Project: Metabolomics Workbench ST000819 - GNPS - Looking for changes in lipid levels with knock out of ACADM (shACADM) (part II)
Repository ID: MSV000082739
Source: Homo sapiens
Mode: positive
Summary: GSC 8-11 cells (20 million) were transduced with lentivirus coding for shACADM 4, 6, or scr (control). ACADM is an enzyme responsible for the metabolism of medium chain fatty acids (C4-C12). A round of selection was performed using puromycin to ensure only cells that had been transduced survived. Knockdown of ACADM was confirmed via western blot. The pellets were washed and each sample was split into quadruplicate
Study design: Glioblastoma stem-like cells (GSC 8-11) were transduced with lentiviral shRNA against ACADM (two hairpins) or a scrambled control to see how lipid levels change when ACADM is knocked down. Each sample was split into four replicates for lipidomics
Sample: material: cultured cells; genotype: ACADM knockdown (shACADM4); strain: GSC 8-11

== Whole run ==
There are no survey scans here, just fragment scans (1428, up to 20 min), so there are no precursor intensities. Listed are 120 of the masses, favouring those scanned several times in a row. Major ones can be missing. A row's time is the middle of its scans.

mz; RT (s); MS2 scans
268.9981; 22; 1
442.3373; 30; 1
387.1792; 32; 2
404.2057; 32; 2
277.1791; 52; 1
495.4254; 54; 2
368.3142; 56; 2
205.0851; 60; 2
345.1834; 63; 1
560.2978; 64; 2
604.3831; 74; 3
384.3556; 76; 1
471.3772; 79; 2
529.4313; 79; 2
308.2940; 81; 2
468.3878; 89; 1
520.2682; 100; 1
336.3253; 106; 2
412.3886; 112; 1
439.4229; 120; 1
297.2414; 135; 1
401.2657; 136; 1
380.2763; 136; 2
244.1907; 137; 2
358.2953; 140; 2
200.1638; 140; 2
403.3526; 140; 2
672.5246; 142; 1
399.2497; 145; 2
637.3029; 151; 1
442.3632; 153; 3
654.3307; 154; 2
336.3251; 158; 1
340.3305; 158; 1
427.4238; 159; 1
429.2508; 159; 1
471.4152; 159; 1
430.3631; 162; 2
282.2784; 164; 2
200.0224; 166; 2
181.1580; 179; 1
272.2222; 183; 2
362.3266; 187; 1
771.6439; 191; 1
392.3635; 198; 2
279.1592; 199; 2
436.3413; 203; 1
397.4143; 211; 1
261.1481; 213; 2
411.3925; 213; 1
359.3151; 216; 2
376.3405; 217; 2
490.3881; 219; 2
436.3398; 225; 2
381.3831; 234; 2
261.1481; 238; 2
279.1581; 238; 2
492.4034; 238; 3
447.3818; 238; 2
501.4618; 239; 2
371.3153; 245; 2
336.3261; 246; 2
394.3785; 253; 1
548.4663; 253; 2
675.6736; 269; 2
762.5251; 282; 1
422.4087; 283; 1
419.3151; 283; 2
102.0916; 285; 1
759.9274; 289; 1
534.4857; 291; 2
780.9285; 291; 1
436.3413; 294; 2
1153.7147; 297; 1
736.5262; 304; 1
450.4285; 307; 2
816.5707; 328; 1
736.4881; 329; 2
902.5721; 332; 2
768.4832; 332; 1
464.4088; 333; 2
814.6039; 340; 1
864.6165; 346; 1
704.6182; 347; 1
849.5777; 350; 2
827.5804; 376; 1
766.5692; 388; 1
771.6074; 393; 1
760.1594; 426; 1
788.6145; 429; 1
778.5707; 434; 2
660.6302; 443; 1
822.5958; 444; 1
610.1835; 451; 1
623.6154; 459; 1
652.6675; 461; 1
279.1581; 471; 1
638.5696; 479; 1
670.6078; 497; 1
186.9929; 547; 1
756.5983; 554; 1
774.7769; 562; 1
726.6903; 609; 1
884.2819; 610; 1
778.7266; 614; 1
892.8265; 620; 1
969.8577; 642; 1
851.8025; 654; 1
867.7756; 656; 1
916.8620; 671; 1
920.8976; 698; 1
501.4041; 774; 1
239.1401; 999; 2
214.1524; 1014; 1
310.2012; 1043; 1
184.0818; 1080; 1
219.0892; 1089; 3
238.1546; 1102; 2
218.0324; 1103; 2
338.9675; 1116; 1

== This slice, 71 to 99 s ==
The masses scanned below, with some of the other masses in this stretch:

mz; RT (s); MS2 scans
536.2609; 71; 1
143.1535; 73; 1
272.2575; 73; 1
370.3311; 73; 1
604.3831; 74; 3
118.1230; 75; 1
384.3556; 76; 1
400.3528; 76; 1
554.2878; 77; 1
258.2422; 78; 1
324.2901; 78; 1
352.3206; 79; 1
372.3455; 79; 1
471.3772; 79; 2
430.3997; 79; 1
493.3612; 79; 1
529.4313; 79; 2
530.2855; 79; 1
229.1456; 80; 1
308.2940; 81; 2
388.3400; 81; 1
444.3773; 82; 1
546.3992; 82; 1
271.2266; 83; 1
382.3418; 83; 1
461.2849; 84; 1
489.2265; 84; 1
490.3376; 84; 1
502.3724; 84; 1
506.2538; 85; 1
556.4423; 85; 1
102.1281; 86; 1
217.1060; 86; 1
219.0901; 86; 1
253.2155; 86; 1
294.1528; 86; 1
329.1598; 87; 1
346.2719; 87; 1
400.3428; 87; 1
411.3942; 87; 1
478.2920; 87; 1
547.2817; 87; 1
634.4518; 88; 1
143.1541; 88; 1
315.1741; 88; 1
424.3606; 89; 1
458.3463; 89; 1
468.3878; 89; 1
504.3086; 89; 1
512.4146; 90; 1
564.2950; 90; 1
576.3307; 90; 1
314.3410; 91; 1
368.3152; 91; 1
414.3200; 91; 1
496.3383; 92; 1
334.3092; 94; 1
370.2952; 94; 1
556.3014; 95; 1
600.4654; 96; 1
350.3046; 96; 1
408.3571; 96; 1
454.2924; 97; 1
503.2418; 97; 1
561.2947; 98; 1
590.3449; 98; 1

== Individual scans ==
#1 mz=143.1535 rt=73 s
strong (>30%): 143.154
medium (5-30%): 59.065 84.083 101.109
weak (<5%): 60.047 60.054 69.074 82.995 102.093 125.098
Ion formula probably C8H19N2+. This spectrum alone may not be enough to confirm it.

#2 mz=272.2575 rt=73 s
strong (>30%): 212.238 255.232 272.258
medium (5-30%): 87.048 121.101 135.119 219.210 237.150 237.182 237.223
Fragments: 255.232 C16H31O2+, 219.210 C16H27+, 212.238 C14H30N+. The ion is C16H34NO2+.

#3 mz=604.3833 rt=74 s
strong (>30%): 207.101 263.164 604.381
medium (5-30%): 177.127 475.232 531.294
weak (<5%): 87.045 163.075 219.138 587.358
Assigned product ions: 475.232 C26H35O8+, 263.164 C16H23O3+, 207.101 C12H15O3+, 177.127 C12H17O+. [M+NH4]+ of C34H50O8, probably Cc1cc(CCC(=O)OCCOCCOCCOC(=O)CCc2cc(C)c(O)c(C(C)(C)C)c2)cc(C(C)(C)C)c1O. Likely class: Benzene and substituted derivatives.
Chance of each structure for C34H50O8 [M+NH4]+:
Cc1cc(CCC(=O)OCCOCCOCCOC(=O)CCc2cc(C)c(O)c(C(C)(C)C)c2)cc(C(C)(C)C)c1O 0.81
Cc1cc(O)c(C(C)(C)C)cc1CCC(=O)OCCOCCOCCOC(=O)CCc1cc(C(C)(C)C)c(O)cc1C 0.05
other 0.14

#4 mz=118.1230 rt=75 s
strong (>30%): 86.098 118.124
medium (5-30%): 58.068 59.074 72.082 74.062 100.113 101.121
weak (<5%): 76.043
Precursor loses CH4O to 86.098, C2H6O to 72.082. Low-mass fragments fit 100.113 C6H14N+.

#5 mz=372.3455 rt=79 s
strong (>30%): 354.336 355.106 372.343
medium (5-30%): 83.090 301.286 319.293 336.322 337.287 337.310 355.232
Precursor loses H2O to 354.336, H2O + NH3 to 337.310.

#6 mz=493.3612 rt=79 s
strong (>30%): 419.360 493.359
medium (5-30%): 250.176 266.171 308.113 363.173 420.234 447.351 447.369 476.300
Peaks explained: 266.171 C13H25NNaO3+, 250.176 C13H25NNaO2+. Ion formula probably C26H50N2NaO5+.

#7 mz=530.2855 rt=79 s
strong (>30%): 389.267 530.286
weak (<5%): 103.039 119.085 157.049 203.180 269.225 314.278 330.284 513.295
The ion is C26H45NO8P+.

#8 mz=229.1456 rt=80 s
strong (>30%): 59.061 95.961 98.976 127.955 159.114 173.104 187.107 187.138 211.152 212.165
Low-mass fragments fit 59.061 C2H7N2+.

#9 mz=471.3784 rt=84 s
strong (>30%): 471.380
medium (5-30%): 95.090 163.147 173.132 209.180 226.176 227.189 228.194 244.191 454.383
Low-mass fragments fit 173.132 C13H17+.

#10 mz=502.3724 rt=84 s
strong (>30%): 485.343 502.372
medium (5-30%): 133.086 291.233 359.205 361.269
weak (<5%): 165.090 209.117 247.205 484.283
Fragments: 485.343 C27H49O7+, 359.205 C18H31O7+, 209.117 C12H17O3+, 165.090 C10H13O2+. Ion C27H52NO7+, likely [M+NH4]+ of C27H48O7; structure open. Likely class: Benzene and substituted derivatives.
Chance of each structure for C27H48O7 [M+NH4]+:
CCCCCCC(C)(C)c1ccc(OCCOCCOCCOCCOCCOCCO)cc1 0.13
CCCCCCCCCc1ccc(OCCOCCOCCOCCOCCOCCO)cc1 0.12
other 0.75

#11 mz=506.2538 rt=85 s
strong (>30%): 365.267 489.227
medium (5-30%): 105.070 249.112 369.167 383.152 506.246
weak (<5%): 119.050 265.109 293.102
Fragments: 489.227 C30H33O6+, 369.167 C22H25O5+, 249.112 C14H17O4+, 105.070 C8H9+. Ion formula probably C30H36NO6+.

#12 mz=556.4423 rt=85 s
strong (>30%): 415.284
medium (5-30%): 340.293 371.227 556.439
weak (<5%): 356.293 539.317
Ion formula probably C28H62NO9+. A better scan would help confirm this.

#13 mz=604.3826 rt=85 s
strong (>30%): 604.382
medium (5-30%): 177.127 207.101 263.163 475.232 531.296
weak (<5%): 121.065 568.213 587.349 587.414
Fragments: 263.163 C16H23O3+, 207.101 C12H15O3+, 177.127 C12H17O+. [M+NH4]+ of C34H50O8, probably Cc1cc(CCC(=O)OCCOCCOCCOC(=O)CCc2cc(C)c(O)c(C(C)(C)C)c2)cc(C(C)(C)C)c1O. Likely class: Benzene and substituted derivatives.
Chance of each structure for C34H50O8 [M+NH4]+:
Cc1cc(CCC(=O)OCCOCCOCCOC(=O)CCc2cc(C)c(O)c(C(C)(C)C)c2)cc(C(C)(C)C)c1O 0.80
Cc1cc(O)c(C(C)(C)C)cc1CCC(=O)OCCOCCOCCOC(=O)CCc1cc(C(C)(C)C)c(O)cc1C 0.05
other 0.15

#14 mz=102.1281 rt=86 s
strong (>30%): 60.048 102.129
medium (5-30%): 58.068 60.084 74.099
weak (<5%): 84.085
Ion formula probably C6H16N+.

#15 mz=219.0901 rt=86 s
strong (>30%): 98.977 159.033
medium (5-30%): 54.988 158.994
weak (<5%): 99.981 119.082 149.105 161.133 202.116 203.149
Likely metal adduct ion.

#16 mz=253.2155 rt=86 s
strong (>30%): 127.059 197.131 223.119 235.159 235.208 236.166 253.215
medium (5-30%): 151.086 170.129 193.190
Ion formula probably C16H29O2+.

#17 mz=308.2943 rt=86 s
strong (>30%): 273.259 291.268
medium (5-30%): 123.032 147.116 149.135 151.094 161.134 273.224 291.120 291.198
Fragment formulas: 291.268 C20H35O+, 147.116 C11H15+. Ion formula probably C20H38NO+.

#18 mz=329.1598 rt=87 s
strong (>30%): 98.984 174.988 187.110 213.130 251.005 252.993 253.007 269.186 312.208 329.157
Unassigned.

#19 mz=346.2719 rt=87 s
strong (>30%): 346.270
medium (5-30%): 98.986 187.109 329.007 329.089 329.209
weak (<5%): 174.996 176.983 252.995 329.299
Unassigned.

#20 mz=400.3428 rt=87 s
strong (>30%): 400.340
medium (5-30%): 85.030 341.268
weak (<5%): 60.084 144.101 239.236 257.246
Peaks explained: 341.268 C20H37O4+, 239.236 C16H31O+, 144.101 C7H14NO2+. The ion is C23H46NO4+. Likely class: Fatty Acyls.

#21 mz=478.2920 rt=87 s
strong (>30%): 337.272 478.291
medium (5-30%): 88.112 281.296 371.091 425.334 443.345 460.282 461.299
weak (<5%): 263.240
Assigned ions: 337.272 C21H37O3+, 88.112 C5H14N+. Fragments are those of a lysophosphatidylethanolamine. Mass fits LPE 18:2, C23H44NO7P, as [M+H]+.

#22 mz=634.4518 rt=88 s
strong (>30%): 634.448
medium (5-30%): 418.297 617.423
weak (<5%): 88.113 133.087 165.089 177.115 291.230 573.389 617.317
Fragments: 617.423 C33H61O10+, 291.230 C19H31O2+. Tentatively Nonoxynol-9, CCCCCCCCCc1ccc(OCCOCCOCCOCCOCCOCCOCCOCCOCCO)cc1 (C33H60O10, [M+NH4]+). Likely class: Phenol ethers.
Chance of each structure for C33H60O10 [M+NH4]+:
Nonoxynol-9, CCCCCCCCCc1ccc(OCCOCCOCCOCCOCCOCCOCCOCCOCCO)cc1 0.62
CCC(C)CCC(CC)c1ccc(OCCOCCOCCOCCOCCOCCOCCOCCOCCO)cc1 0.07
CCC(C)CC(C)(CC)c1ccc(OCCOCCOCCOCCOCCOCCOCCOCCOCCO)cc1 0.06
CCCCCCC(C)(C)c1ccc(OCCOCCOCCOCCOCCOCCOCCOCCOCCO)cc1 0.04
other 0.21

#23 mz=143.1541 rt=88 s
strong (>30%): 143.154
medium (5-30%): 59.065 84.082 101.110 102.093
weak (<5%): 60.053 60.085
Ion formula probably C8H19N2+. This spectrum alone may not be enough to confirm it.

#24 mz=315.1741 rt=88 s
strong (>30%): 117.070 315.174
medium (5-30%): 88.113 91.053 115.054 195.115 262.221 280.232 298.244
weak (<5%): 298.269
Formula candidates: C11H27N2O8+, score 0.11. Low-mass fragments fit 117.070 C9H9+, 115.054 C9H7+, 91.053 C7H7+, 88.113 C5H14N+. Possible markers: 91.053 (benzyl or tropylium).

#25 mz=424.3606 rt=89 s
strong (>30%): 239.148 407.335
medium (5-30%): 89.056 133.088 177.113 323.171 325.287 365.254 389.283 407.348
Precursor loses NH3 to 407.335.

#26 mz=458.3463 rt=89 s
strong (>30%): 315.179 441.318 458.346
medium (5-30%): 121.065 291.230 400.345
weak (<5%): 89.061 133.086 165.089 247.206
Peaks explained: 441.318 C25H45O6+, 315.179 C16H27O6+, 247.206 C17H27O+, 121.065 C8H9O+. Ion C25H48NO6+, likely [M+NH4]+ of C25H44O6; structure open.
Chance of each structure for C25H44O6 [M+NH4]+:
CCCCCCC(C)(C)c1ccc(OCCOCCOCCOCCOCCO)cc1 0.50
CCCCCCCCCc1ccc(OCCOCCOCCOCCOCCO)cc1 0.06
CCC(C)CCC(CC)c1ccc(OCCOCCOCCOCCOCCO)cc1 0.04
CCCCCC(C)(CC)c1ccc(OCCOCCOCCOCCOCCO)cc1 0.04
other 0.36

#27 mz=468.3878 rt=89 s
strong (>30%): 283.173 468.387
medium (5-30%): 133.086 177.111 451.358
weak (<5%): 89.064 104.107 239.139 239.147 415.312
Ion formula probably C24H54NO7+. This spectrum alone may not be enough to confirm it.
Chance of each structure for C24H50O7 [M+NH4]+:
CCCCCCCCCCOCC(C)OCC(C)OCCOCCOCCOCCO (in silico) 0.11
other 0.89

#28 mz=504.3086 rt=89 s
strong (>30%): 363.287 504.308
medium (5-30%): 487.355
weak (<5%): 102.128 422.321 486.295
Lipid: LPE 20:3 (C25H46NO7P, [M+H]+).

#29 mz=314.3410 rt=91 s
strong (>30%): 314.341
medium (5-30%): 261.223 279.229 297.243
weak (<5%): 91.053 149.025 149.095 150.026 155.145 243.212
Not annotated.

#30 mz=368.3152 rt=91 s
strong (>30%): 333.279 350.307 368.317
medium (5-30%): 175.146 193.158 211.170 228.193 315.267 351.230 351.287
The ion is C22H42NO3+. A better scan would help confirm this.

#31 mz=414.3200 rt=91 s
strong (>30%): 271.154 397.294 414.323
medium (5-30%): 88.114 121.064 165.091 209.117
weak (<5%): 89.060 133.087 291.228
The ion is C23H44NO5+.

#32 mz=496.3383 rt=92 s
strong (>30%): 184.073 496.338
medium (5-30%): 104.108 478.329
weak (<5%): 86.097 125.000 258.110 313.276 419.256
Assigned ions: 478.329 C24H49NO6P+, 184.073 C5H15NO4P+. Level 3: LPC 16:0 | C24H50NO7P | [M+H]+.

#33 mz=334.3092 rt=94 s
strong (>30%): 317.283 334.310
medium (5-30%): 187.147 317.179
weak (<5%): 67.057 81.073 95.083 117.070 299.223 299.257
Assigned product ions: 317.283 C22H37O+, 117.070 C9H9+. The ion is C22H40NO+.

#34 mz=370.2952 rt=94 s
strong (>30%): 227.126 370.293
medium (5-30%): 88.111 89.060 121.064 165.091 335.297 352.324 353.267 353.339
Ion formula probably C21H40NO4+. A better scan would help confirm this.

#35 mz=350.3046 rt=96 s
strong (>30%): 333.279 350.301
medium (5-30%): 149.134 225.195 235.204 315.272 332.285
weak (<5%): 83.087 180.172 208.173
Formula candidates: C22H40NO2+, score 0.77. The first would be C22H39NO2 as [M+H]+. Assuming C22H40NO2+: assigned product ions: 333.279 C22H37O2+, 235.204 C16H27O+. Precursor loses NH3 to 333.279.

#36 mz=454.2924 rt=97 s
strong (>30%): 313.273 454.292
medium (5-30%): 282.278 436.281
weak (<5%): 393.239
Fragment formulas: 436.281 C21H43NO6P+, 313.273 C19H37O3+. [M+H]+ of LPE 16:0, C21H44NO7P (rule-based lipid annotation). The spectrum gives chain length, not branching or attachment site.

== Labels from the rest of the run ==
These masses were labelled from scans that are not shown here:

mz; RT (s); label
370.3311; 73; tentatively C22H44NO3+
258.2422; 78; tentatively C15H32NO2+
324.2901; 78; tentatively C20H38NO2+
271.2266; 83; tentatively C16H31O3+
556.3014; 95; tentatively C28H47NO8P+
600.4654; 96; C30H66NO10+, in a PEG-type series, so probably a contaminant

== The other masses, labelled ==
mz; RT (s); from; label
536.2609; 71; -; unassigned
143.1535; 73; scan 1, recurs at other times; tentatively C8H19N2+ (perhaps background, or a peak's tail)
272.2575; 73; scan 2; C16H34NO2+
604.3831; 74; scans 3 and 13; likely Cc1cc(CCC(=O)OCCOCCOCCOC(=O)CCc2cc(C)c(O)c(C(C)(C)C)c2)cc(C(C)(C)C)c1O, C34H50O8 [M+NH4]+, usually a lab contaminant
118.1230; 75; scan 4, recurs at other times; unassigned (perhaps background, or a peak's tail)
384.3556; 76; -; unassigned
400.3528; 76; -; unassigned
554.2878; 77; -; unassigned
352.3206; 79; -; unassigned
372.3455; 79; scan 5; unassigned
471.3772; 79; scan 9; unassigned
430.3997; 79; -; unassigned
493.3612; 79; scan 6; tentatively C26H50N2NaO5+
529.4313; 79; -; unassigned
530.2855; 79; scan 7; C26H45NO8P+
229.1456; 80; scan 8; unassigned
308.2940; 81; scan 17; tentatively C20H38NO+
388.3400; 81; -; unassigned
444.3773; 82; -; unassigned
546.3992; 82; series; probably an ethoxylated polymer, one of a series with steps of C2H4O
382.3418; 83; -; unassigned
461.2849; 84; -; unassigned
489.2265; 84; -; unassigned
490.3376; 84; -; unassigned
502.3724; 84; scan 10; probably C27H48O7 [M+NH4]+, in a PEG-type series, so probably a contaminant
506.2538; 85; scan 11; tentatively C30H36NO6+
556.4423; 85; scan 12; tentatively C28H62NO9+, in a PEG-type series, so probably a contaminant
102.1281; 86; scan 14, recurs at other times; tentatively C6H16N+ (perhaps background, or a peak's tail)
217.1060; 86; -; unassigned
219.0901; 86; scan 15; probably a metal adduct ion
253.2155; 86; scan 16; tentatively C16H29O2+
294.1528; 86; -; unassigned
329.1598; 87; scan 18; unassigned
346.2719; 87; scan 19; unassigned
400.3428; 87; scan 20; C23H46NO4+
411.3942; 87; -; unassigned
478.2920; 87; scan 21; LPE 18:2, C23H44NO7P [M+H]+
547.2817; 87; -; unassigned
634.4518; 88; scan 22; tentatively Nonoxynol-9, C33H60O10 [M+NH4]+, usually a lab contaminant
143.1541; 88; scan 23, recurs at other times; tentatively C8H19N2+ (perhaps background, or a peak's tail)
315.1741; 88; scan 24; unassigned
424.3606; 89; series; probably an ethoxylated polymer, one of a series with steps of C2H4O
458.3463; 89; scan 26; probably C25H44O6 [M+NH4]+, in a PEG-type series, so probably a contaminant
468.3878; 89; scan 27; tentatively C24H54NO7+, in a PEG-type series, so probably a contaminant
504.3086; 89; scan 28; LPE 20:3, C25H46NO7P [M+H]+
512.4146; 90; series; probably an ethoxylated polymer, one of a series with steps of C2H4O
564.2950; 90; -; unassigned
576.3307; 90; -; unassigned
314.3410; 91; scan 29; unassigned
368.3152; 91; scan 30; probably C22H42NO3+
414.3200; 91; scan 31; C23H44NO5+, in a PEG-type series, so probably a contaminant
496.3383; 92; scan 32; LPC 16:0, C24H50NO7P [M+H]+
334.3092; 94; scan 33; C22H40NO+
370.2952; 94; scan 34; tentatively C21H40NO4+, in a PEG-type series, so probably a contaminant
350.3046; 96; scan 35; unassigned
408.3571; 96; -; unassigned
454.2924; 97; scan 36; LPE 16:0, C21H44NO7P [M+H]+
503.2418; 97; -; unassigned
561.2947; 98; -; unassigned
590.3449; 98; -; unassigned